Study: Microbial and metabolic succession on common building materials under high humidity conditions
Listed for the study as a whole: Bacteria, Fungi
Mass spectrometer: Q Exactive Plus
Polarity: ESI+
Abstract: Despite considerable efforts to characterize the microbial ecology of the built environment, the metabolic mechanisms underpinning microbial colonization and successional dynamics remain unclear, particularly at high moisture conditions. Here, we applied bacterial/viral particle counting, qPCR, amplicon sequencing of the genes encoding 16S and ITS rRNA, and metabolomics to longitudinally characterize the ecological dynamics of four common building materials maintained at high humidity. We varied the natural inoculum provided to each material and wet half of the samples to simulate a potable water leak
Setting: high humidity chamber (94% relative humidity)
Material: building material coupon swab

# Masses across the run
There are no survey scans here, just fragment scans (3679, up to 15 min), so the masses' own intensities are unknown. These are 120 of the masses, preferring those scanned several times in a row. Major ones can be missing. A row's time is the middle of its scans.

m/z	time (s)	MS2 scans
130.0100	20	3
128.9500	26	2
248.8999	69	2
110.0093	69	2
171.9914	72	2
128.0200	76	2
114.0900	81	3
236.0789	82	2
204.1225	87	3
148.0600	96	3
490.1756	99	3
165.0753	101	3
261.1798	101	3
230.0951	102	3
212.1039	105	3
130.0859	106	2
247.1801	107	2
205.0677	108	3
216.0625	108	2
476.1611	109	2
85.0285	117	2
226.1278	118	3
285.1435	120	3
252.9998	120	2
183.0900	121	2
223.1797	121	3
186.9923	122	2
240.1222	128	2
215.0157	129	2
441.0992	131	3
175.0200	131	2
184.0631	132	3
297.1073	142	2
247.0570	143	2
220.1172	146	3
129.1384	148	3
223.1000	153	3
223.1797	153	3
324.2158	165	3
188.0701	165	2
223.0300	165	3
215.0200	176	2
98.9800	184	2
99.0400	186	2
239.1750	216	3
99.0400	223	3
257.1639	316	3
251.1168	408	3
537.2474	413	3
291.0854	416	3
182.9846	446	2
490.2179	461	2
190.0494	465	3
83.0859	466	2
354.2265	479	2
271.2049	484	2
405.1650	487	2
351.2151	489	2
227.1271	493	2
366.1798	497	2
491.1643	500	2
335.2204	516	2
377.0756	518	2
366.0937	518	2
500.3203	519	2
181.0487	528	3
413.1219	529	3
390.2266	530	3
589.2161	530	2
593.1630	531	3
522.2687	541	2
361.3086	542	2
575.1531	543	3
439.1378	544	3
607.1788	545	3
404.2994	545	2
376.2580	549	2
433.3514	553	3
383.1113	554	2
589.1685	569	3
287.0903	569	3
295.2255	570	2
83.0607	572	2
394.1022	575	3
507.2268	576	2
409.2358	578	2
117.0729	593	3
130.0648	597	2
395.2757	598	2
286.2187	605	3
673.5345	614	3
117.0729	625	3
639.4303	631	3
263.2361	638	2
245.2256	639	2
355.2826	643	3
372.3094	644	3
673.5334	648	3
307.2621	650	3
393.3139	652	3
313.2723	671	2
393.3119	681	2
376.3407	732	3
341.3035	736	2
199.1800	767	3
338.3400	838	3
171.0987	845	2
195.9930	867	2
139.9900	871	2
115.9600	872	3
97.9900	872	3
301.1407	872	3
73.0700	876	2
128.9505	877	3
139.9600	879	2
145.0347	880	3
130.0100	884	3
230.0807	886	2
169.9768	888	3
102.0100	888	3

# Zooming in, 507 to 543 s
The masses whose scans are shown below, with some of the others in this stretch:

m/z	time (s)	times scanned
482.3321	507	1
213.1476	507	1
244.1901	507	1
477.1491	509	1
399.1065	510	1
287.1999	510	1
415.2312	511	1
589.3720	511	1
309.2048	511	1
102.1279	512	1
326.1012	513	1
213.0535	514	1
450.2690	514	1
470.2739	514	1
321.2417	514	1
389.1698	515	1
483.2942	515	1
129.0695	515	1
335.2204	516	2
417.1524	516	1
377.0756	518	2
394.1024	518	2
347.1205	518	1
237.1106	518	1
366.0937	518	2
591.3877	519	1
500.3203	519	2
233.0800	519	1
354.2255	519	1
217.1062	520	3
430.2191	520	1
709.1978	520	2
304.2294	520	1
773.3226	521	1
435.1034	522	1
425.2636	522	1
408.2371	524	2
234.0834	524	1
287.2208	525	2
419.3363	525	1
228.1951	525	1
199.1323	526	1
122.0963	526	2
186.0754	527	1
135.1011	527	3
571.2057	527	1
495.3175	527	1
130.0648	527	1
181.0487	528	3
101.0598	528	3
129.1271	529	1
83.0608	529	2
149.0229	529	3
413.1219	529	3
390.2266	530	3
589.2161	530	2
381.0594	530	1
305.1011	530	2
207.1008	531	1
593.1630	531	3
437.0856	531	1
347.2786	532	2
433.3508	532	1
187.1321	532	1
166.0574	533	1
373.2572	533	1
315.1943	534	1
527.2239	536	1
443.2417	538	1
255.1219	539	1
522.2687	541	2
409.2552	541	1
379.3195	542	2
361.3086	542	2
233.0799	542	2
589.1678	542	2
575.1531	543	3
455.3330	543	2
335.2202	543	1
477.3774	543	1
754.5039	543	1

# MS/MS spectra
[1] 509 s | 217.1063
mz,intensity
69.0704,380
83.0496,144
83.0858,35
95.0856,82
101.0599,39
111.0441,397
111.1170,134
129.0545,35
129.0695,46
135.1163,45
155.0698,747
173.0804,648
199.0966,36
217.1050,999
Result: Tentative formulas, best first: C10H17O5+, score 0.84. Top candidate: [M+H]+ of C10H16O5. Assuming C10H17O5+: assigned ions: 199.0966 C10H15O4+, 173.0804 C8H13O4+, 155.0698 C8H11O3+, 129.0545 C6H9O3+, 111.1170 C8H15+, 111.0441 C6H7O2+, 101.0599 C5H9O2+, 95.0856 C7H11+, 83.0858 C6H11+, 83.0496 C5H7O+, 69.0704 C5H9+.

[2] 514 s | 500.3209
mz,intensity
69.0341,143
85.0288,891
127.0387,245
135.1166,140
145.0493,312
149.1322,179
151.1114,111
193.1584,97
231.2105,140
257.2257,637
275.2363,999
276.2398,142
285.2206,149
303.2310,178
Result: Likely formula C26H42O8 ([M+NH4]+, ion C26H46NO8+).
Peak assignments:
303.2310 C20H31O2+
275.2363 C19H31O+
257.2257 C19H29+
231.2105 C17H27+
193.1584 C13H21O+
151.1114 C10H15O+
149.1322 C11H17+
145.0493 C6H9O4+
135.1166 C10H15+
127.0387 C6H7O3+
85.0288 C4H5O2+
69.0341 C4H5O+

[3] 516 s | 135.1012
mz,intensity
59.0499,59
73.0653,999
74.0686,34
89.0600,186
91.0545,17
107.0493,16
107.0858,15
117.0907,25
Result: [M+H]+ of C6H14O3, probably 2-(2-Ethoxyethoxy)ethanol, CCOCCOCCO.
Peak assignments:
89.0600 C4H9O2+
73.0653 C4H9O+ from *CCOCC
59.0499 C3H7O+
Structure candidates for C6H14O3 [M+H]+, most likely first:
0.80 2-(2-Ethoxyethoxy)ethanol, CCOCCOCCO
0.20 none of these

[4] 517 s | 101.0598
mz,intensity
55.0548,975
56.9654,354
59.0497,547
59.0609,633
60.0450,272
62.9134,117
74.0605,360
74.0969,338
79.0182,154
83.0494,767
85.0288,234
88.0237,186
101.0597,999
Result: Likely 5-valerolactone, O=C1CCCCO1 or a close isomer (C5H8O2, [M+H]+).
Peak assignments:
101.0597 C5H9O2+ (precursor)
85.0288 C4H5O2+
83.0494 C5H7O+
59.0497 C3H7O+
55.0548 C4H7+
Structure candidates for C5H8O2 [M+H]+, most likely first:
0.48 5-valerolactone, O=C1CCCCO1
0.05 pent-3-enoic acid, CC=CCC(=O)O
0.05 Gamma-Valerolactone, CC1CCC(=O)O1
0.05 3,3-Dimethylacrylic acid, CC(C)=CC(=O)O
0.37 none of these

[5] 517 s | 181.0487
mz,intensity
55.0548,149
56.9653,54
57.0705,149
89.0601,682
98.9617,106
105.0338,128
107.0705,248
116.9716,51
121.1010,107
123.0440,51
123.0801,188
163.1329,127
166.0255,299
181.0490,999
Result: Best ion formula, uncertain: C9H9O4+.

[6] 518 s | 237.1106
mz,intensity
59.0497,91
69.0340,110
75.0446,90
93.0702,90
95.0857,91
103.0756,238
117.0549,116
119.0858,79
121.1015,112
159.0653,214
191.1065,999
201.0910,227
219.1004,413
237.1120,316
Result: Likely formula C13H16O4 ([M+H]+, ion C13H17O4+).
Peak assignments:
237.1120 C13H17O4+ (precursor)
219.1004 C13H15O3+
201.0910 C13H13O2+
191.1065 C12H15O2+
159.0653 C7H11O4+
121.1015 C9H13+
119.0858 C9H11+
117.0549 C5H9O3+
103.0756 C5H11O2+
95.0857 C7H11+
93.0702 C7H9+
75.0446 C3H7O2+
69.0340 C4H5O+
59.0497 C3H7O+

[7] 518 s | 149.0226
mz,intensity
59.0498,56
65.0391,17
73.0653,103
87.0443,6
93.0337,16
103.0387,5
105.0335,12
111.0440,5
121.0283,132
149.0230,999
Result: The ion is C8H5O3+.
Peak assignments:
149.0230 C8H5O3+ (precursor)
121.0283 C7H5O2+
105.0335 C7H5O+
93.0337 C6H5O+
65.0391 C5H5+

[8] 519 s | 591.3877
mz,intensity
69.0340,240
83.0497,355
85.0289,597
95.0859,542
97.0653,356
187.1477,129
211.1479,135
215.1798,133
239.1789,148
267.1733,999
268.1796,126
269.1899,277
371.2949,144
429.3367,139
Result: The ion is C34H55O8+. Likely class: Steroids and steroid derivatives.
Peak assignments:
429.3367 C28H45O3+
371.2949 C25H39O2+
269.1899 C19H25O+
267.1733 C19H23O+
239.1789 C18H23+
215.1798 C16H23+
211.1479 C16H19+
187.1477 C14H19+
97.0653 C6H9O+
95.0859 C7H11+
85.0289 C4H5O2+
83.0497 C5H7O+
69.0340 C4H5O+

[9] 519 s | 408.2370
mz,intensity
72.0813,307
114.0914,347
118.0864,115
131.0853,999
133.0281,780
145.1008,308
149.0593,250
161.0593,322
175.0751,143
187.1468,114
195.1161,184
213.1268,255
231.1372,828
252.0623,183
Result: C22H33NO6, seen as [M+H]+. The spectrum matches Berkedrimane B, CC(=O)NC(C(=O)OC1CCC(C)(C)C2CC=C3C(=O)OCC3(O)C12C)C(C)C (MSI level 2). Belongs to Organoheterocyclic compounds / Naphthofurans.
Peak assignments:
231.1372 C15H19O2+
213.1268 C15H17O+
195.1161 C15H15+
175.0751 C11H11O2+
161.0593 C10H9O2+
149.0593 C9H9O2+
145.1008 C11H13+
133.0281 C8H5O2+
131.0853 C10H11+
118.0864 C5H12NO2+
114.0914 C6H12NO+ from *C(NC(C)=O)C(C)C
72.0813 C4H10N+ valine immonium

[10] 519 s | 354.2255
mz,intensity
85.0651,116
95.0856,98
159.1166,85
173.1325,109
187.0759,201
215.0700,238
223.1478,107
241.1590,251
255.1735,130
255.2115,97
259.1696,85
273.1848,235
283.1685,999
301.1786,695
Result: Likely formula C19H28O5 ([M+NH4]+, ion C19H32NO5+).
Peak assignments:
301.1786 C19H25O3+
283.1685 C19H23O2+
273.1848 C18H25O2+
259.1696 C17H23O2+
255.1735 C18H23O+
241.1590 C17H21O+
223.1478 C17H19+
187.0759 C12H11O2+
173.1325 C13H17+
159.1166 C12H15+
95.0856 C7H11+
85.0651 C5H9O+
Structure candidates for C19H28O5 [M+NH4]+, most likely first:
0.10 2,3-Seco-5-androstan-17-one-2,3-dicarboxylic acid, CC12CCC3C(CCC(CC(=O)O)C3(C)CC(=O)O)C1CCC2=O
0.90 none of these

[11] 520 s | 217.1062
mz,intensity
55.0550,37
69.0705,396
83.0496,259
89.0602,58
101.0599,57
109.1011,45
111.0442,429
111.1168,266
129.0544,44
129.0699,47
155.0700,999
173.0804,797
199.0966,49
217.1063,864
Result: Tentatively Lactone G (AA-DEG), O=C1CCCCC(=O)OCCOCCO1 (C10H16O5, [M+H]+).
Peak assignments:
217.1063 C10H17O5+ (precursor)
199.0966 C10H15O4+
173.0804 C8H13O4+
155.0700 C8H11O3+
129.0544 C6H9O3+
111.1168 C8H15+
111.0442 C6H7O2+
109.1011 C8H13+
101.0599 C5H9O2+
89.0602 C4H9O2+
83.0496 C5H7O+
69.0705 C5H9+
Structure candidates, most likely first:
0.67 Lactone G (AA-DEG), O=C1CCCCC(=O)OCCOCCO1 as [M+H]+
0.07 bis(2-hydroxyethyl) hexanedioate, O=C(CCCCC(=O)OCCO)OCCO as [M+H-H2O]+
0.06 6-[2-(2-hydroxyethoxy)ethoxy]-6-oxohexanoic acid, O=C(O)CCCCC(=O)OCCOCCO as [M+H-H2O]+
0.20 none of these

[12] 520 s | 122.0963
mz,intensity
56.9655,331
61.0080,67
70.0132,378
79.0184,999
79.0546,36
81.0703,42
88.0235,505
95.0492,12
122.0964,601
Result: The ion is C8H12N+. This scan alone may not settle the call. Some main peaks are unassigned, so the spectrum may be mixed.

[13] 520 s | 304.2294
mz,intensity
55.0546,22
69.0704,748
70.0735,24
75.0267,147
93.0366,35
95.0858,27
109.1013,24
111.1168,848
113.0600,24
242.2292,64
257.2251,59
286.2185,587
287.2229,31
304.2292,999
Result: Tentative formulas, best first: C16H34NO2S+, score 0.58. Top candidate: [M+H]+ of C16H33NO2S. Assuming C16H34NO2S+: fragment formulas: 286.2185 C16H32NOS+, 111.1168 C8H15+, 93.0366 C3H9OS+, 75.0267 C3H7S+, 69.0704 C5H9+.

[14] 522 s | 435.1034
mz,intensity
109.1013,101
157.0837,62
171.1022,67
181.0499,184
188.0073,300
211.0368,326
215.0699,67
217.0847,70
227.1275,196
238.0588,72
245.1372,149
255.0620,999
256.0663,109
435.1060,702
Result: Tentatively CC=CC1=CC2=CC(=O)C(C)(OC(=O)c3c(OC)cc(O)cc3OC)C(=O)C2=CO1 or a related isomer (C22H20O8, [M+Na]+).
Peak assignments:
435.1060 C22H20NaO8+ (precursor)
255.0620 C13H12NaO4+
215.0699 C13H11O3+
211.0368 C11H8NaO3+
188.0073 C8H5NaO4+•
181.0499 C9H9O4+
109.1013 C8H13+
Structure candidates for C22H20O8 [M+Na]+, most likely first:
0.24 CC=CC1=CC2=CC(=O)C(C)(OC(=O)c3c(OC)cc(O)cc3OC)C(=O)C2=CO1
0.15 4'-hydroxy-3'-methoxy-(S)-mitorubrin, CC=CC1=CC2=CC(=O)C(C)(OC(=O)c3c(C)cc(O)c(O)c3OC)C(=O)C2=CO1
0.04 6'-hydroxy-3'-methoxy-mitorubrin, CC=CC1=CC2=CC(=O)C(C)(OC(=O)c3c(OC)cc(O)c(O)c3C)C(=O)C2=CO1
0.57 none of these

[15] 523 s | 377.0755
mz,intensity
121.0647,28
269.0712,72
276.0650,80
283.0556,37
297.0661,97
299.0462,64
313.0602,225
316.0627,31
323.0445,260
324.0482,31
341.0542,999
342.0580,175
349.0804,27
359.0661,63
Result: Losses from the precursor: 2 H2O to 341.0542, 3 H2O to 323.0445, CH2O2 + H2O to 313.0602. Tentative formulas, best first: C20H13N2O6+, score 0.76; C12H17N4O8S+, score 0.20. Top candidate: [M+H]+ of C20H12N2O6. Assuming C20H13N2O6+: assigned ions: 359.0661 C20H11N2O5+, 276.0650 C17H10NO3+.

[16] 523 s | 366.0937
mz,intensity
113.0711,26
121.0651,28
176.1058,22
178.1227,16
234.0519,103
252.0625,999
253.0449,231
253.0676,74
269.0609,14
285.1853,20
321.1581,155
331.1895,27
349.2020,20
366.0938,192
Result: Best ion formula, uncertain: C18H17NNaO6+.
Peak assignments:
366.0938 C18H17NNaO6+ (precursor)
252.0625 C13H11NNaO3+
234.0519 C13H9NNaO2+
Structure candidates for C18H17NO6 [M+Na]+, most likely first:
0.45 Pestalamide A, CC(CC(=O)NC(=O)c1coc(Cc2ccccc2)cc1=O)C(=O)O
0.55 none of these

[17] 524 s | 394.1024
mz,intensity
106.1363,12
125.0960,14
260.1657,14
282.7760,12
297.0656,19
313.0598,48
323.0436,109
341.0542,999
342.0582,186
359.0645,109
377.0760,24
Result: Tentative formulas, best first: C20H16N3O6+, score 0.82. Top candidate: [M+H]+ of C20H15N3O6.

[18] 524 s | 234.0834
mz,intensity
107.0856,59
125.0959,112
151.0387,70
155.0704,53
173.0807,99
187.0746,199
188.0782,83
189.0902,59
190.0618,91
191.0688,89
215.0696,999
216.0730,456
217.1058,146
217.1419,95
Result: Likely formula C13H12O4 ([M+H]+, ion C13H13O4+). What was isolated is the M+1 isotope of that ion.

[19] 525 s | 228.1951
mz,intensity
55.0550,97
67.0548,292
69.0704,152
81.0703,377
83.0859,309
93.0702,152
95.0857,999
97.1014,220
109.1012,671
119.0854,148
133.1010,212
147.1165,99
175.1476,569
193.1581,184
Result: The ion is C13H26NO2+.
Peak assignments:
193.1581 C13H21O+
175.1476 C13H19+
147.1165 C11H15+
133.1010 C10H13+
119.0854 C9H11+
109.1012 C8H13+
97.1014 C7H13+
95.0857 C7H11+
93.0702 C7H9+
83.0859 C6H11+
81.0703 C6H9+
69.0704 C5H9+
67.0548 C5H7+
55.0550 C4H7+

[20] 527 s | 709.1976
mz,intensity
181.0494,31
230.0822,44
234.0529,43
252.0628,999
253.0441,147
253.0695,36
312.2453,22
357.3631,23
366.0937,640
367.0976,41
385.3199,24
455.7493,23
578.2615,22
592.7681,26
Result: Best ion formula, uncertain: C36H34N2NaO12+.
Peak assignments:
366.0937 C18H17NNaO6+
253.0441 C8H10N2NaO6+
252.0628 C13H11NNaO3+
234.0529 C13H9NNaO2+
230.0822 C13H12NO3+

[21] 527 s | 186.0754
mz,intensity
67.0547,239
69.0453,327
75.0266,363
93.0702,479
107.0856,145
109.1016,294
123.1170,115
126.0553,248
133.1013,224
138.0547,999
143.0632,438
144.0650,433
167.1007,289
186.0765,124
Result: Likely formula C8H11NO4 ([M+H]+, ion C8H12NO4+).
Peak assignments:
186.0765 C8H12NO4+ (precursor)
144.0650 C6H10NO3+
138.0547 C7H8NO2+
126.0553 C6H8NO2+
93.0702 C7H9+
67.0547 C5H7+

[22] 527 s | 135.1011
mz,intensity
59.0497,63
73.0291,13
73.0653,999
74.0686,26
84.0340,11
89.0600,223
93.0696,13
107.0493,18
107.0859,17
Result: [M+H]+ of C6H14O3, probably 2-(2-Ethoxyethoxy)ethanol, CCOCCOCCO. Likely class: Organooxygen compounds.
Peak assignments:
89.0600 C4H9O2+
73.0653 C4H9O+ from *CCOCC
59.0497 C3H7O+
Structure candidates for C6H14O3 [M+H]+, most likely first:
0.80 2-(2-Ethoxyethoxy)ethanol, CCOCCOCCO
0.20 none of these

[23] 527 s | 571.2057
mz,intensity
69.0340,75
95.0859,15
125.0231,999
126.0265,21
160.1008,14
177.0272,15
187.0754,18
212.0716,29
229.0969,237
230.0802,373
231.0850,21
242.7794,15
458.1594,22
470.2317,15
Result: Tentatively Aspernigrin C, COc1cc(C(Cc2ccccc2)n2cc(C(=O)NC(=O)CC(C)C(=O)O)c(=O)cc2Cc2ccccc2)oc(=O)c1 (C32H30N2O8, [M+H]+).
Peak assignments:
230.0802 C13H12NO3+
229.0969 C13H13N2O2+
125.0231 C6H5O3+
69.0340 C4H5O+
Structure candidates for C32H30N2O8 [M+H]+, most likely first:
0.66 Aspernigrin C, COc1cc(C(Cc2ccccc2)n2cc(C(=O)NC(=O)CC(C)C(=O)O)c(=O)cc2Cc2ccccc2)oc(=O)c1
0.34 none of these

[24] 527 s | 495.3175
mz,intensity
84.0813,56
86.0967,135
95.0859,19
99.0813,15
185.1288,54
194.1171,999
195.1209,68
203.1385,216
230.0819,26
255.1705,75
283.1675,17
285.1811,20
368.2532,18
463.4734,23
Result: Best ion formula, uncertain: C28H44N2NaO4+.
Peak assignments:
255.1705 C13H23N2O3+
203.1385 C9H19N2O3+
194.1171 C11H16NO2+
185.1288 C9H17N2O2+
86.0967 C5H12N+
84.0813 C5H10N+
Structure candidates for C28H44N2O4 [M+Na]+, most likely first:
0.24 CCC(C(=O)NC(C(=O)N(C)C(C=C(C)C(=O)O)C(C)C)C(C)(C)C)C(C)(C)c1ccccc1
0.76 none of these

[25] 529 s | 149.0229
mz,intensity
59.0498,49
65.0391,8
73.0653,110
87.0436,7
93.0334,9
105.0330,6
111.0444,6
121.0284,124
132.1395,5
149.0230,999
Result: The ion is C8H5O3+. Possibly formed in the source.

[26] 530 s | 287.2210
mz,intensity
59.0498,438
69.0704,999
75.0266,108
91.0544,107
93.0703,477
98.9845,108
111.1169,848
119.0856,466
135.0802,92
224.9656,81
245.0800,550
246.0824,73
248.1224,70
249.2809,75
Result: [M+H]+ of C16H30O4, probably 2,2,4-Trimethyl-1,3-pentadienol diisobutyrate, CC(C)C(=O)OCC(C)(C)C(OC(=O)C(C)C)C(C)C.
Peak assignments:
135.0802 C9H11O+
119.0856 C9H11+
111.1169 C8H15+
93.0703 C7H9+
91.0544 C7H7+
69.0704 C5H9+
59.0498 C3H7O+
Structure candidates for C16H30O4 [M+H]+, most likely first:
0.78 2,2,4-Trimethyl-1,3-pentadienol diisobutyrate, CC(C)C(=O)OCC(C)(C)C(OC(=O)C(C)C)C(C)C
0.22 none of these

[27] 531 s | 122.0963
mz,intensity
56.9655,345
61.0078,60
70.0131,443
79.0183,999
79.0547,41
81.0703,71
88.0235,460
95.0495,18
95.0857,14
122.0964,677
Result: The ion is C8H12N+. This scan alone may not settle the call. Some main peaks are unassigned, so the spectrum may be mixed.

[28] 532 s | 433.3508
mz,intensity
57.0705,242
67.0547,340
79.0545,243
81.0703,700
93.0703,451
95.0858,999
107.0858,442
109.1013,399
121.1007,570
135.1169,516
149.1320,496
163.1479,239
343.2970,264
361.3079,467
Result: Likely formula C24H48O6 ([M+H]+, ion C24H49O6+).
Peak assignments:
163.1479 C12H19+
149.1320 C11H17+
135.1169 C10H15+
121.1007 C9H13+
109.1013 C8H13+
107.0858 C8H11+
95.0858 C7H11+
93.0703 C7H9+
81.0703 C6H9+
79.0545 C6H7+
67.0547 C5H7+
57.0705 C4H9+
Structure candidates for C24H48O6 [M+H]+, most likely first:
0.06 CCCCCCCC(O)C(O)CCC(O)C(O)CCCCCCCCCCC(=O)O (in silico)
0.04 Tetrasclerol F, CCCCCCCCCC(O)C(O)CCC(O)C(O)CCCCCCCCC(=O)O
0.90 none of these

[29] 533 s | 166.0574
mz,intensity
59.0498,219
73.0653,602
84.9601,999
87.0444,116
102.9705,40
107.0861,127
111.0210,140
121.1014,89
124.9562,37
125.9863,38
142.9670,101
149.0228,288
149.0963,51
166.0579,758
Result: Low-mass fragments fit 87.0444 C4H7O2+, 73.0653 C4H9O+, 59.0498 C3H7O+.

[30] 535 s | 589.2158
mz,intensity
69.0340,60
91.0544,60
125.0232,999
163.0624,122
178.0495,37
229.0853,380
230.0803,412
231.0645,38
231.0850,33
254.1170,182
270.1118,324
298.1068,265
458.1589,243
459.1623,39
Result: Low-mass fragments fit 91.0544 C7H7+, 69.0340 C4H5O+. Tentative formulas, best first: C32H33N2O9+, score 0.09.

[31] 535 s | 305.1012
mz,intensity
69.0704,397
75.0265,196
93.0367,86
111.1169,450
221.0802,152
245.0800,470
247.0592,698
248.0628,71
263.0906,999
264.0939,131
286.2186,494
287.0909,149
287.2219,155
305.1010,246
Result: Tentatively COc1cc(OC)c2c(O)c3c(cc2c1)OC(C)(O)CC3=O (C16H16O6, [M+H]+).
Peak assignments:
305.1010 C16H17O6+ (precursor)
287.0909 C16H15O5+
263.0906 C14H15O5+
247.0592 C13H11O5+
245.0800 C14H13O4+
221.0802 C12H13O4+
69.0704 C5H9+
Structure candidates for C16H16O6 [M+H]+, most likely first:
0.53 COc1cc(OC)c2c(O)c3c(cc2c1)OC(C)(O)CC3=O
0.47 none of these

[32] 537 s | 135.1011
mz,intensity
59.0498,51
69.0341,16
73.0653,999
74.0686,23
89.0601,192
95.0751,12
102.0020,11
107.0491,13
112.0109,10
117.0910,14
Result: [M+H]+ of C6H14O3, probably 2-(2-Ethoxyethoxy)ethanol, CCOCCOCCO.
Peak assignments:
89.0601 C4H9O2+
73.0653 C4H9O+ from *CCOCC
59.0498 C3H7O+
Structure candidates for C6H14O3 [M+H]+, most likely first:
0.80 2-(2-Ethoxyethoxy)ethanol, CCOCCOCCO
0.20 none of these

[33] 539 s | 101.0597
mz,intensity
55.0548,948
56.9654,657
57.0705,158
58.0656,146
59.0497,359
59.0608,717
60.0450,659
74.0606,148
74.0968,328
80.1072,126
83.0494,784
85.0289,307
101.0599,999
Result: Likely 5-valerolactone, O=C1CCCCO1 or a close isomer (C5H8O2, [M+H]+).

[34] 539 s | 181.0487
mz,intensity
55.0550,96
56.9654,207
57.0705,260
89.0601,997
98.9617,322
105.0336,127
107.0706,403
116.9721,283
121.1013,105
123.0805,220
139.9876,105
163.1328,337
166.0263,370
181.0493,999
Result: The ion is C9H9O4+. This scan alone may not settle the call.

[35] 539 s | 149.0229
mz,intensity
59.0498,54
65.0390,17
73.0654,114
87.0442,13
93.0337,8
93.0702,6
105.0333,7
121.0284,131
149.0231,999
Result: The ion is C8H5O3+.

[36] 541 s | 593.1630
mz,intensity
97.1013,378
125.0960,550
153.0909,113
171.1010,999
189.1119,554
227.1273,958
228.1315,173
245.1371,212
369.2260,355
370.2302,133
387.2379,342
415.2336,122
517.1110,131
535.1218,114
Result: Best ion formula, uncertain: C31H29O12+.
Peak assignments:
535.1218 C28H23O11+
517.1110 C28H21O10+
227.1273 C12H19O4+
189.1119 C9H17O4+
171.1010 C9H15O3+
153.0909 C9H13O2+
125.0960 C8H13O+
97.1013 C7H13+

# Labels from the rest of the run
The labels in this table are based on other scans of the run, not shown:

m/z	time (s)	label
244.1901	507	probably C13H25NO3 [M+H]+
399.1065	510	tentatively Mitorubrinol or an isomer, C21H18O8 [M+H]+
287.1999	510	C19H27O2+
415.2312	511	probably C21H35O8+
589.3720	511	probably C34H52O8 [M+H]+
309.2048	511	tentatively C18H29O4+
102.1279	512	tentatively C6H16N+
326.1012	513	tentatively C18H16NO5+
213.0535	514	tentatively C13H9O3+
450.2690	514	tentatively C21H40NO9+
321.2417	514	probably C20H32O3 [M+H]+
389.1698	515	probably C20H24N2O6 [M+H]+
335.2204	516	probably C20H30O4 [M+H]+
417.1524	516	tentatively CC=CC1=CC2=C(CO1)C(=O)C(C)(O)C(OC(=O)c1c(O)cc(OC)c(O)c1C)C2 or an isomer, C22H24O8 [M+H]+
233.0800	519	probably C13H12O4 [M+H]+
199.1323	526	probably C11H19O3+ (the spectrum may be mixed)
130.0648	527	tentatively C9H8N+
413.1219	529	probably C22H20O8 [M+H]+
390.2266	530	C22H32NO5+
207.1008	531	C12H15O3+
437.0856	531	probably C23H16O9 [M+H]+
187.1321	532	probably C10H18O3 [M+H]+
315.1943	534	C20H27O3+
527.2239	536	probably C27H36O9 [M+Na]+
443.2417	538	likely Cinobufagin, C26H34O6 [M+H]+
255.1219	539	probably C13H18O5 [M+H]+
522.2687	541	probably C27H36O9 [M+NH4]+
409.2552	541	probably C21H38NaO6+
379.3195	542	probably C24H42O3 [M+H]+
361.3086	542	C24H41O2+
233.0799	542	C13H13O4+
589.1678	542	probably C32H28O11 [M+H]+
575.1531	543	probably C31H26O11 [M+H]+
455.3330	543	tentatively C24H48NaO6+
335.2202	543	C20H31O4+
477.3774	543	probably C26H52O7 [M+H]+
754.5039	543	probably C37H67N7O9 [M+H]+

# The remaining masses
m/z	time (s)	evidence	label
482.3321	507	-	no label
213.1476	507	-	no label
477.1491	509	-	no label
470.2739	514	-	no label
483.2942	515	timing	probably [M+H]+ of the molecule that gives 500.3203 (C26H42O8)
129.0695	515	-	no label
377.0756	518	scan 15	no label
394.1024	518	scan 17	no label
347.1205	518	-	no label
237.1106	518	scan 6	probably C13H16O4 [M+H]+
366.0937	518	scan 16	tentatively C18H17NNaO6+
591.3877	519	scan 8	C34H55O8+
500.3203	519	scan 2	probably C26H42O8 [M+NH4]+
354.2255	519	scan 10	probably C19H28O5 [M+NH4]+
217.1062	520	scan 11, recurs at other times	tentatively Lactone G (AA-DEG), C10H16O5 [M+H]+, usually a lab contaminant (perhaps background, or a peak's tail)
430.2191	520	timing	probably [M+Na]+ of the molecule that gives 408.2371 (putatively Berkedrimane B)
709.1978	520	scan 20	tentatively C36H34N2NaO12+
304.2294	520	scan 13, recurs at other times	no label (perhaps background, or a peak's tail)
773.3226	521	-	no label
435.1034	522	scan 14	tentatively CC=CC1=CC2=CC(=O)C(C)(OC(=O)c3c(OC)cc(O)cc3OC)C(=O)C2=CO1 or an isomer, C22H20O8 [M+Na]+
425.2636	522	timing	probably [M+NH4]+ of the molecule that gives 408.2371 (putatively Berkedrimane B)
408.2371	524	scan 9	putatively Berkedrimane B, C22H33NO6 [M+H]+
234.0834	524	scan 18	perhaps an isotope peak of C13H13O4+
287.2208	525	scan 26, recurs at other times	likely 2,2,4-Trimethyl-1,3-pentadienol diisobutyrate, C16H30O4 [M+H]+, usually a lab contaminant (perhaps background, or a peak's tail)
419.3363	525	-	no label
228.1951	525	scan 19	C13H26NO2+
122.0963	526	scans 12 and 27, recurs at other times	probably C8H12N+ (the spectrum may be mixed) (perhaps background, or a peak's tail)
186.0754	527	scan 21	probably C8H11NO4 [M+H]+
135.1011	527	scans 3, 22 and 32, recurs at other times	likely 2-(2-Ethoxyethoxy)ethanol, C6H14O3 [M+H]+, usually a lab contaminant (perhaps background, or a peak's tail)
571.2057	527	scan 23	tentatively Aspernigrin C, C32H30N2O8 [M+H]+
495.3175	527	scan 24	tentatively C28H44N2NaO4+
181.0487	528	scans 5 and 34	tentatively C9H9O4+
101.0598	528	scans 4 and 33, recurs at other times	likely 5-valerolactone or an isomer, C5H8O2 [M+H]+ (perhaps background, or a peak's tail)
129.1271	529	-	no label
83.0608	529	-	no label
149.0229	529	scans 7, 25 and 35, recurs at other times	C8H5O3+ (perhaps background, or a peak's tail)
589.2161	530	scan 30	no label
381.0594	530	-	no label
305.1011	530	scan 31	tentatively COc1cc(OC)c2c(O)c3c(cc2c1)OC(C)(O)CC3=O, C16H16O6 [M+H]+
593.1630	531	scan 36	tentatively C31H29O12+
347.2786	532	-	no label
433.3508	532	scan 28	probably C24H48O6 [M+H]+
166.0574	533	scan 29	no label
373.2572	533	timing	probably [2M+H]+ of the molecule that gives 187.1321 (C10H18O3)

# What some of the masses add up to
- At 519 s, 2 masses probably come from one molecule, C26H42O8: 500.3203 [M+NH4]+ and 483.2942 [M+H]+.
- At 524 s, 3 masses probably come from one molecule, putatively Berkedrimane B (C22H33NO6): 408.2371 [M+H]+, 430.2191 [M+Na]+ and 425.2636 [M+NH4]+.
- At 532 s, 2 masses probably come from one molecule, C10H18O3: 187.1321 [M+H]+ and 373.2572 [2M+H]+.